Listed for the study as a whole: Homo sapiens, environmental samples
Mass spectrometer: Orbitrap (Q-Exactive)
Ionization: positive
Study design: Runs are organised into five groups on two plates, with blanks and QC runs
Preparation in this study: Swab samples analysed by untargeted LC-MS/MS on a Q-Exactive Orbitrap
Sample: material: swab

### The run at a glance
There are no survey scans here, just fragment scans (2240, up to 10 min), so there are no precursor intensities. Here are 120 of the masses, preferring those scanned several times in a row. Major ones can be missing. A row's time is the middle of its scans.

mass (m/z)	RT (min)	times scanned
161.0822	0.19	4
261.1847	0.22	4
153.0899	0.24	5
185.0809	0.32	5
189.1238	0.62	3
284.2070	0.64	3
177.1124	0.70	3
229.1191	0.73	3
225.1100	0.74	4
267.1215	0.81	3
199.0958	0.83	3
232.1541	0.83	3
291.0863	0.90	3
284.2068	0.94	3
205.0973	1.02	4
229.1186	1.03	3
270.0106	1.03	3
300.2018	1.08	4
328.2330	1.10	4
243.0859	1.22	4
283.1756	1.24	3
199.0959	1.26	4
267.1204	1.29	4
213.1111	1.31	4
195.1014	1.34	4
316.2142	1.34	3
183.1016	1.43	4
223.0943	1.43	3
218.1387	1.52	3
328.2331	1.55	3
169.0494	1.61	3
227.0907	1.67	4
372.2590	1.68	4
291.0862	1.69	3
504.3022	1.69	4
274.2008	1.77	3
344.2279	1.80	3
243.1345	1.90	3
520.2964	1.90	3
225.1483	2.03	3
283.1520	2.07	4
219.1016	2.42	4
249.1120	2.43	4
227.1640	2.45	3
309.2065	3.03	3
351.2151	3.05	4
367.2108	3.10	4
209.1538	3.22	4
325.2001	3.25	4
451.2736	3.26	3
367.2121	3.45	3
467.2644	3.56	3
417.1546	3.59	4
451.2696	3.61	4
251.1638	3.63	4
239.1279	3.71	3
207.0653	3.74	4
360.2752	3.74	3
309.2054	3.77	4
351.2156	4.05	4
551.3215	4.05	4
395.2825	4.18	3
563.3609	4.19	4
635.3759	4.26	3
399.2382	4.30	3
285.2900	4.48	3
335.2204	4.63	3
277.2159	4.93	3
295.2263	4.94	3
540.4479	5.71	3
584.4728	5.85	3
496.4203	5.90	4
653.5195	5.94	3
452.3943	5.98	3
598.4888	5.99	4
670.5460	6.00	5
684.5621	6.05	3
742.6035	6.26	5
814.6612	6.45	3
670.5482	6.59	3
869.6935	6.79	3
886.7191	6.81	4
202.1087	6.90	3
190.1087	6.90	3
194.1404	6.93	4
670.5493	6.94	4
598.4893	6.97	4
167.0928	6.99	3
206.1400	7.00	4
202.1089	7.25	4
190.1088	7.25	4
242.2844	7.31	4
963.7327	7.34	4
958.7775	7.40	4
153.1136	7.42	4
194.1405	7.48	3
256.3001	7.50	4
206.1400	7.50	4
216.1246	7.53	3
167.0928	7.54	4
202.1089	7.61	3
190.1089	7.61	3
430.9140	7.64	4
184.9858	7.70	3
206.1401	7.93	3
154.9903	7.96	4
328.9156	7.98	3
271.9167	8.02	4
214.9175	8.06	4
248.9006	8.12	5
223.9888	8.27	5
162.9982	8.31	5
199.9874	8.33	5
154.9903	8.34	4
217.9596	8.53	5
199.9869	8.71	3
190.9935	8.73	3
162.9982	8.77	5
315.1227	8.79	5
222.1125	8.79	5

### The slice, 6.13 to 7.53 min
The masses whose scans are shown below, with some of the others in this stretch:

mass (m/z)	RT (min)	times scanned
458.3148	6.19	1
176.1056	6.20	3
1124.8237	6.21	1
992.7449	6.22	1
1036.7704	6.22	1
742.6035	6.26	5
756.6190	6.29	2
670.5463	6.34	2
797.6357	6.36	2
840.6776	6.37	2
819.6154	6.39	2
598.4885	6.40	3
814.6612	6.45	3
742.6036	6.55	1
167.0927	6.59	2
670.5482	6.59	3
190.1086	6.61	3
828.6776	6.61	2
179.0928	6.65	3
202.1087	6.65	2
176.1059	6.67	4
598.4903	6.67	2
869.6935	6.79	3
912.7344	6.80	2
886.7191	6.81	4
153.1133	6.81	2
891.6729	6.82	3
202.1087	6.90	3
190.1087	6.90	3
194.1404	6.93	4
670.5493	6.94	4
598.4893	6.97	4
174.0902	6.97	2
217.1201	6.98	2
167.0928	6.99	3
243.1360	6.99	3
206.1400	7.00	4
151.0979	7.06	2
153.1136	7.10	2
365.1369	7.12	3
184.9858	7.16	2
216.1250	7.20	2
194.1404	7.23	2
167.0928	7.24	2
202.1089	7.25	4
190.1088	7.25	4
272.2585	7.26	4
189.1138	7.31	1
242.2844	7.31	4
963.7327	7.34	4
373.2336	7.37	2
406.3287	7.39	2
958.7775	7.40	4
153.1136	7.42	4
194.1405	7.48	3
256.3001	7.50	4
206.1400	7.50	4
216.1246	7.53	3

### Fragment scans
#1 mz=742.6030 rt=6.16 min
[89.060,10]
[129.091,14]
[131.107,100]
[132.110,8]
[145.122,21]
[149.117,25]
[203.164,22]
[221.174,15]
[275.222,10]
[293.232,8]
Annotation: C39H84NO11+; most likely C39H80O11 as [M+NH4]+. No structure assigned. (p = 0.80) Likely class: Organooxygen compounds. This scan alone may not settle the call.

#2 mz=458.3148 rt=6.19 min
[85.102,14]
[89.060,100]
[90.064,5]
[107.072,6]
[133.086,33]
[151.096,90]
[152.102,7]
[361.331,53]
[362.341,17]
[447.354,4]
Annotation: Likely 2-[2-(2-pentadecoxyethoxy)ethoxy]ethyl hydrogen sulfate, CCCCCCCCCCCCCCCOCCOCCOCCOS(=O)(=O)O or a close isomer (C21H44O7S, [M+NH4]+). (p = 0.71) Likely class: Organic sulfuric acids and derivatives.

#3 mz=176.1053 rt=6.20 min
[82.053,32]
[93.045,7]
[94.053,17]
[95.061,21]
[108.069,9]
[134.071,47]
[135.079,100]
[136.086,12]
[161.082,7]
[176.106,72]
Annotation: By mass alone: 161.082 C8H9N4+, 134.071 C7H8N3+. No confident formula. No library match.

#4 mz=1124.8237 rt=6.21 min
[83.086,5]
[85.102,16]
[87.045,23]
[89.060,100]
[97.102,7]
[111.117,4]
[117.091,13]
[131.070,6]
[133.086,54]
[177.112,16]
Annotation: Tentatively CCCCCCCCCCCCCCCCCCOCCOCCOCCOCCOCCOCCOCCOCCOCCOCCOCCOCCOCCOCCOCCOCCOCCOCCOCCO or a related isomer (C56H114O20, [M+NH4]+). (p = 0.51).
Structure candidates for C56H114O20 [M+NH4]+, most likely first: CCCCCCCCCCCCCCCCCCOCCOCCOCCOCCOCCOCCOCCOCCOCCOCCOCCOCCOCCOCCOCCOCCOCCOCCOCCO 0.41 | not listed 0.59

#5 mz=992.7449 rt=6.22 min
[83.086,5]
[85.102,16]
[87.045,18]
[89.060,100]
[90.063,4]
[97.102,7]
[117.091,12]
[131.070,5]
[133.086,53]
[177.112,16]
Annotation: Tentatively CCCCCCCCCCCCCCCCCCOCCOCCOCCOCCOCCOCCOCCOCCOCCOCCOCCOCCOCCOCCOCCOCCO or a related isomer (C50H102O17, [M+NH4]+). (p = 0.53)

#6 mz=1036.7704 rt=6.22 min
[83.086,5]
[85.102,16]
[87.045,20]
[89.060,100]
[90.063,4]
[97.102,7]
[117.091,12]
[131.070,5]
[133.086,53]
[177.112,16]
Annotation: C52H110NO18+; most likely C52H106O18 as [M+NH4]+. No structure assigned. (p = 0.84).
Structure candidates for C52H106O18 [M+NH4]+, most likely first: CCCCCCCCCCCCCCCCCCOCCOCCOCCOCCOCCOCCOCCOCCOCCOCCOCCOCCOCCOCCOCCOCCOCCO 0.48 | not listed 0.52

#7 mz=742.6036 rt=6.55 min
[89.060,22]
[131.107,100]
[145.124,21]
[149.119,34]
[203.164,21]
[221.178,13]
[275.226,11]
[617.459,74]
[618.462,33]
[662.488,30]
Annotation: By mass alone: 131.107 C7H15O2+, 89.060 C4H9O2+. No confident formula. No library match.

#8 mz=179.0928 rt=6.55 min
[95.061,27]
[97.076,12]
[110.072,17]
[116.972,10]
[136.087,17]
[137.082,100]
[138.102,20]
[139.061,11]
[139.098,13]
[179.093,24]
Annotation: Losses from the precursor: C2H2O to 137.082, HNCO to 136.087. C8H11N4O+; most likely C8H10N4O as [M+H]+. No structure assigned. (p = 0.83)

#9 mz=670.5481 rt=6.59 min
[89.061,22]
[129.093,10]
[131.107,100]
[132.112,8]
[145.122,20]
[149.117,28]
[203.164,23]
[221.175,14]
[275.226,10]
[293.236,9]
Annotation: By mass alone: 149.117 C7H17O3+, 145.122 C8H17O2+, 131.107 C7H15O2+. No confident formula. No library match.

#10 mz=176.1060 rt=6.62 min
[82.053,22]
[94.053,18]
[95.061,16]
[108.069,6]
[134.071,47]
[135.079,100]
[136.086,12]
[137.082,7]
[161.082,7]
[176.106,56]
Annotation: By mass alone: 137.082 C6H9N4+, 134.071 C7H8N3+. No confident formula. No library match.

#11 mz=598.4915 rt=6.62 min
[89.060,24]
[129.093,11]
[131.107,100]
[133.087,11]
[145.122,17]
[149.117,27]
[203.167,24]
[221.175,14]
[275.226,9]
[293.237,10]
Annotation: Best ion formula, uncertain: C31H68NO9+. (p = 0.69)

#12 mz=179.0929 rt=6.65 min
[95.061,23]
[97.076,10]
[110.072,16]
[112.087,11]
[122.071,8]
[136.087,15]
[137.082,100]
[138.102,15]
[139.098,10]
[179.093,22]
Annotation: Losses from the precursor: C2H2O to 137.082, HNCO to 136.087. C8H11N4O+; most likely C8H10N4O as [M+H]+. No structure assigned. (p = 0.84)

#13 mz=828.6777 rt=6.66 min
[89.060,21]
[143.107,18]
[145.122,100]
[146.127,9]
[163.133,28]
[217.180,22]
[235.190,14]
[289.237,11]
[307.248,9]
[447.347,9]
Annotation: Best ion formula, uncertain: C44H94NO12+. This scan alone may not settle the call. (p = 0.70)

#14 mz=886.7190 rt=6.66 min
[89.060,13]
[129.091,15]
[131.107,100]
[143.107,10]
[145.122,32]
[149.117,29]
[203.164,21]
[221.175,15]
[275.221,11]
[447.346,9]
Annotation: By mass alone: 149.117 C7H17O3+, 145.122 C8H17O2+, 131.107 C7H15O2+, 129.091 C7H13O2+, 89.060 C4H9O2+. No confident formula. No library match.

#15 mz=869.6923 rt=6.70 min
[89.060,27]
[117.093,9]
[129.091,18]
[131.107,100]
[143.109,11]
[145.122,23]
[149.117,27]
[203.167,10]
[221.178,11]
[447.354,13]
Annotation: Best ion formula, uncertain: C47H97O13+. Another ion of the same compound would help confirm this. (p = 0.61)

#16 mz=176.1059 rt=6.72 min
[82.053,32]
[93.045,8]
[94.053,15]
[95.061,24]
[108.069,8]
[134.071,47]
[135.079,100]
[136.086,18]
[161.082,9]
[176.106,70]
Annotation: By mass alone: 136.086 C7H10N3+, 134.071 C7H8N3+. No confident formula. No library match.

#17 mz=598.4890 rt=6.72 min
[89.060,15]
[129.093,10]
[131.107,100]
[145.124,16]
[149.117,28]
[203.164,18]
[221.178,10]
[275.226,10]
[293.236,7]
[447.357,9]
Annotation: Tentatively CCCCCCCCCCCCCCCOCCOCCOCCOCCOCCOCCOCCOCCO or a related isomer (C31H64O9, [M+NH4]+). (p = 0.62) Likely class: Organooxygen compounds. This scan alone may not settle the call.

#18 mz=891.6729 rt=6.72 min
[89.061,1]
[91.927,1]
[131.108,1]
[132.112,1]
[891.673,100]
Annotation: Best ion formula, uncertain: C47H96NaO13+. Another ion of the same compound would help confirm this.

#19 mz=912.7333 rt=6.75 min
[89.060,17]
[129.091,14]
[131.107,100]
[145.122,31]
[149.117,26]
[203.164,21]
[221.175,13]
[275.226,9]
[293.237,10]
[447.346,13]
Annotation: By mass alone: 149.117 C7H17O3+, 145.122 C8H17O2+, 131.107 C7H15O2+, 129.091 C7H13O2+, 89.060 C4H9O2+. No confident formula. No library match.

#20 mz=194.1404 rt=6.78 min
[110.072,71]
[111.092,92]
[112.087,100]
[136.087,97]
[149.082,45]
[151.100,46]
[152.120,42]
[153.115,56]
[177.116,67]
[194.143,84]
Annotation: Losses from the precursor: C2H7N to 149.082. By mass alone: 149.082 C7H9N4+, 136.087 C7H10N3+, 112.087 C5H10N3+, 111.092 C6H11N2+, 110.072 C5H8N3+. Formula candidates: C9H16N5+, score 0.74. The first would be C9H15N5 as [M+H]+. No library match.

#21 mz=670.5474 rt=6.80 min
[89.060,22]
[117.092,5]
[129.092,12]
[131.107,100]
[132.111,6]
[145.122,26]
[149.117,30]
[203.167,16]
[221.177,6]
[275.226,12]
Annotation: By mass alone: 149.117 C7H17O3+, 145.122 C8H17O2+, 131.107 C7H15O2+, 89.060 C4H9O2+. No confident formula. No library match.

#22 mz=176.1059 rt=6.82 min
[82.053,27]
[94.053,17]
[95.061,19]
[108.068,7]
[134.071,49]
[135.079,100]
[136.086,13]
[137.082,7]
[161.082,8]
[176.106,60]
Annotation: By mass alone: 137.082 C6H9N4+, 134.071 C7H8N3+. No confident formula. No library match.

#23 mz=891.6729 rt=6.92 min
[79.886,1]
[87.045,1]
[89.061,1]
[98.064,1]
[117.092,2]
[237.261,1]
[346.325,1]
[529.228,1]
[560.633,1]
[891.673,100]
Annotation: Best ion formula, uncertain: C47H96NaO13+. Another ion of the same compound would help confirm this.

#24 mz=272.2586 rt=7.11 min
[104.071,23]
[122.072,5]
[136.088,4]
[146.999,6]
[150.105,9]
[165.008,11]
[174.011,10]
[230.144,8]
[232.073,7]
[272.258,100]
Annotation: The ion is C16H34NO2+. This scan alone may not settle the call.

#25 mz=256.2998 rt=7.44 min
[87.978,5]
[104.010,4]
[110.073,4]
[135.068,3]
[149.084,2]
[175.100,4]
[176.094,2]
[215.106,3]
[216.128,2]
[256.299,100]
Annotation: No confident formula. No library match.

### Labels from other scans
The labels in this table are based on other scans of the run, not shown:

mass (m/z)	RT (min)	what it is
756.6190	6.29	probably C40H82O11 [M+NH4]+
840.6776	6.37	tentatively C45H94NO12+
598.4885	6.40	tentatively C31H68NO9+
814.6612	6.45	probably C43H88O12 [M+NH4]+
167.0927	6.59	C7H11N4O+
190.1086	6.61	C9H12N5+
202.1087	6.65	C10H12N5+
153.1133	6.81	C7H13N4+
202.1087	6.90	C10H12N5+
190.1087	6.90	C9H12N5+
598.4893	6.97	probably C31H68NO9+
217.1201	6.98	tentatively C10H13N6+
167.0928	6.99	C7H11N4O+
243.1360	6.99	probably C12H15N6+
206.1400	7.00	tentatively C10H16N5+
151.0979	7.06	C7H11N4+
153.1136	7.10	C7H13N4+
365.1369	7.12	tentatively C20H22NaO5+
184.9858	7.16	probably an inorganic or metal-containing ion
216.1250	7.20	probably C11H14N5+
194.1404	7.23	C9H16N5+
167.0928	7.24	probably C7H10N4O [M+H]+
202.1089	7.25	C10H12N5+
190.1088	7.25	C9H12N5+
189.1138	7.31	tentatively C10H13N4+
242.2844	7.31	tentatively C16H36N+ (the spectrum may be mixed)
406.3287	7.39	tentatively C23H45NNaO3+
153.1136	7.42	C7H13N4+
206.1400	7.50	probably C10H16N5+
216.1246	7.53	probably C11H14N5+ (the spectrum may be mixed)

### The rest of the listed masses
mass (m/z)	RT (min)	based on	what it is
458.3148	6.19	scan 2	likely 2-[2-(2-pentadecoxyethoxy)ethoxy]ethyl hydrogen sulfate or an isomer, C21H44O7S [M+NH4]+, usually a lab contaminant
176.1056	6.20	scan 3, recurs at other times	no label (perhaps background, or a peak's tail)
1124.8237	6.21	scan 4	tentatively CCCCCCCCCCCCCCCCCCOCCOCCOCCOCCOCCOCCOCCOCCOCCOCCOCCOCCOCCOCCOCCOCCOCCOCCOCCO or an isomer, C56H114O20 [M+NH4]+, usually a lab contaminant
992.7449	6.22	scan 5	tentatively CCCCCCCCCCCCCCCCCCOCCOCCOCCOCCOCCOCCOCCOCCOCCOCCOCCOCCOCCOCCOCCOCCO or an isomer, C50H102O17 [M+NH4]+, usually a lab contaminant
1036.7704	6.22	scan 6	probably C52H106O18 [M+NH4]+, in a PEG-type series, so probably a contaminant
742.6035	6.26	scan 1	probably C39H80O11 [M+NH4]+
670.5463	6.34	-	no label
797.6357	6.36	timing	probably [M+H]+ of the molecule that gives 814.6612 (C43H88O12)
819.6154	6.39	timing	probably [M+Na]+ of the molecule that gives 814.6612 (C43H88O12)
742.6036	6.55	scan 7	no label
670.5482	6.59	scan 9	no label
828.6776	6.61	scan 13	tentatively C44H94NO12+
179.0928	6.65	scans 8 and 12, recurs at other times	probably C8H10N4O [M+H]+ (perhaps background, or a peak's tail)
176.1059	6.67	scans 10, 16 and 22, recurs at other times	no label (perhaps background, or a peak's tail)
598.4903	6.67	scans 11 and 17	tentatively CCCCCCCCCCCCCCCOCCOCCOCCOCCOCCOCCOCCOCCO or an isomer, C31H64O9 [M+NH4]+, usually a lab contaminant
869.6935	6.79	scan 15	tentatively C47H97O13+
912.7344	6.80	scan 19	no label
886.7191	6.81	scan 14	no label
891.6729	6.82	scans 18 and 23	tentatively C47H96NaO13+
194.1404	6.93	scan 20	no label
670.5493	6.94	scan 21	no label
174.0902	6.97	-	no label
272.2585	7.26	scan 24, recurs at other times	probably C16H34NO2+ (perhaps background, or a peak's tail)
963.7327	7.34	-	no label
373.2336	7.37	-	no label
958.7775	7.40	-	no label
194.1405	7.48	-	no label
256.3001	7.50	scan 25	no label

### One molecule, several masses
- At 6.45 min, 3 masses probably come from one molecule, C43H88O12: 814.6612 [M+NH4]+, 797.6357 [M+H]+ and 819.6154 [M+Na]+.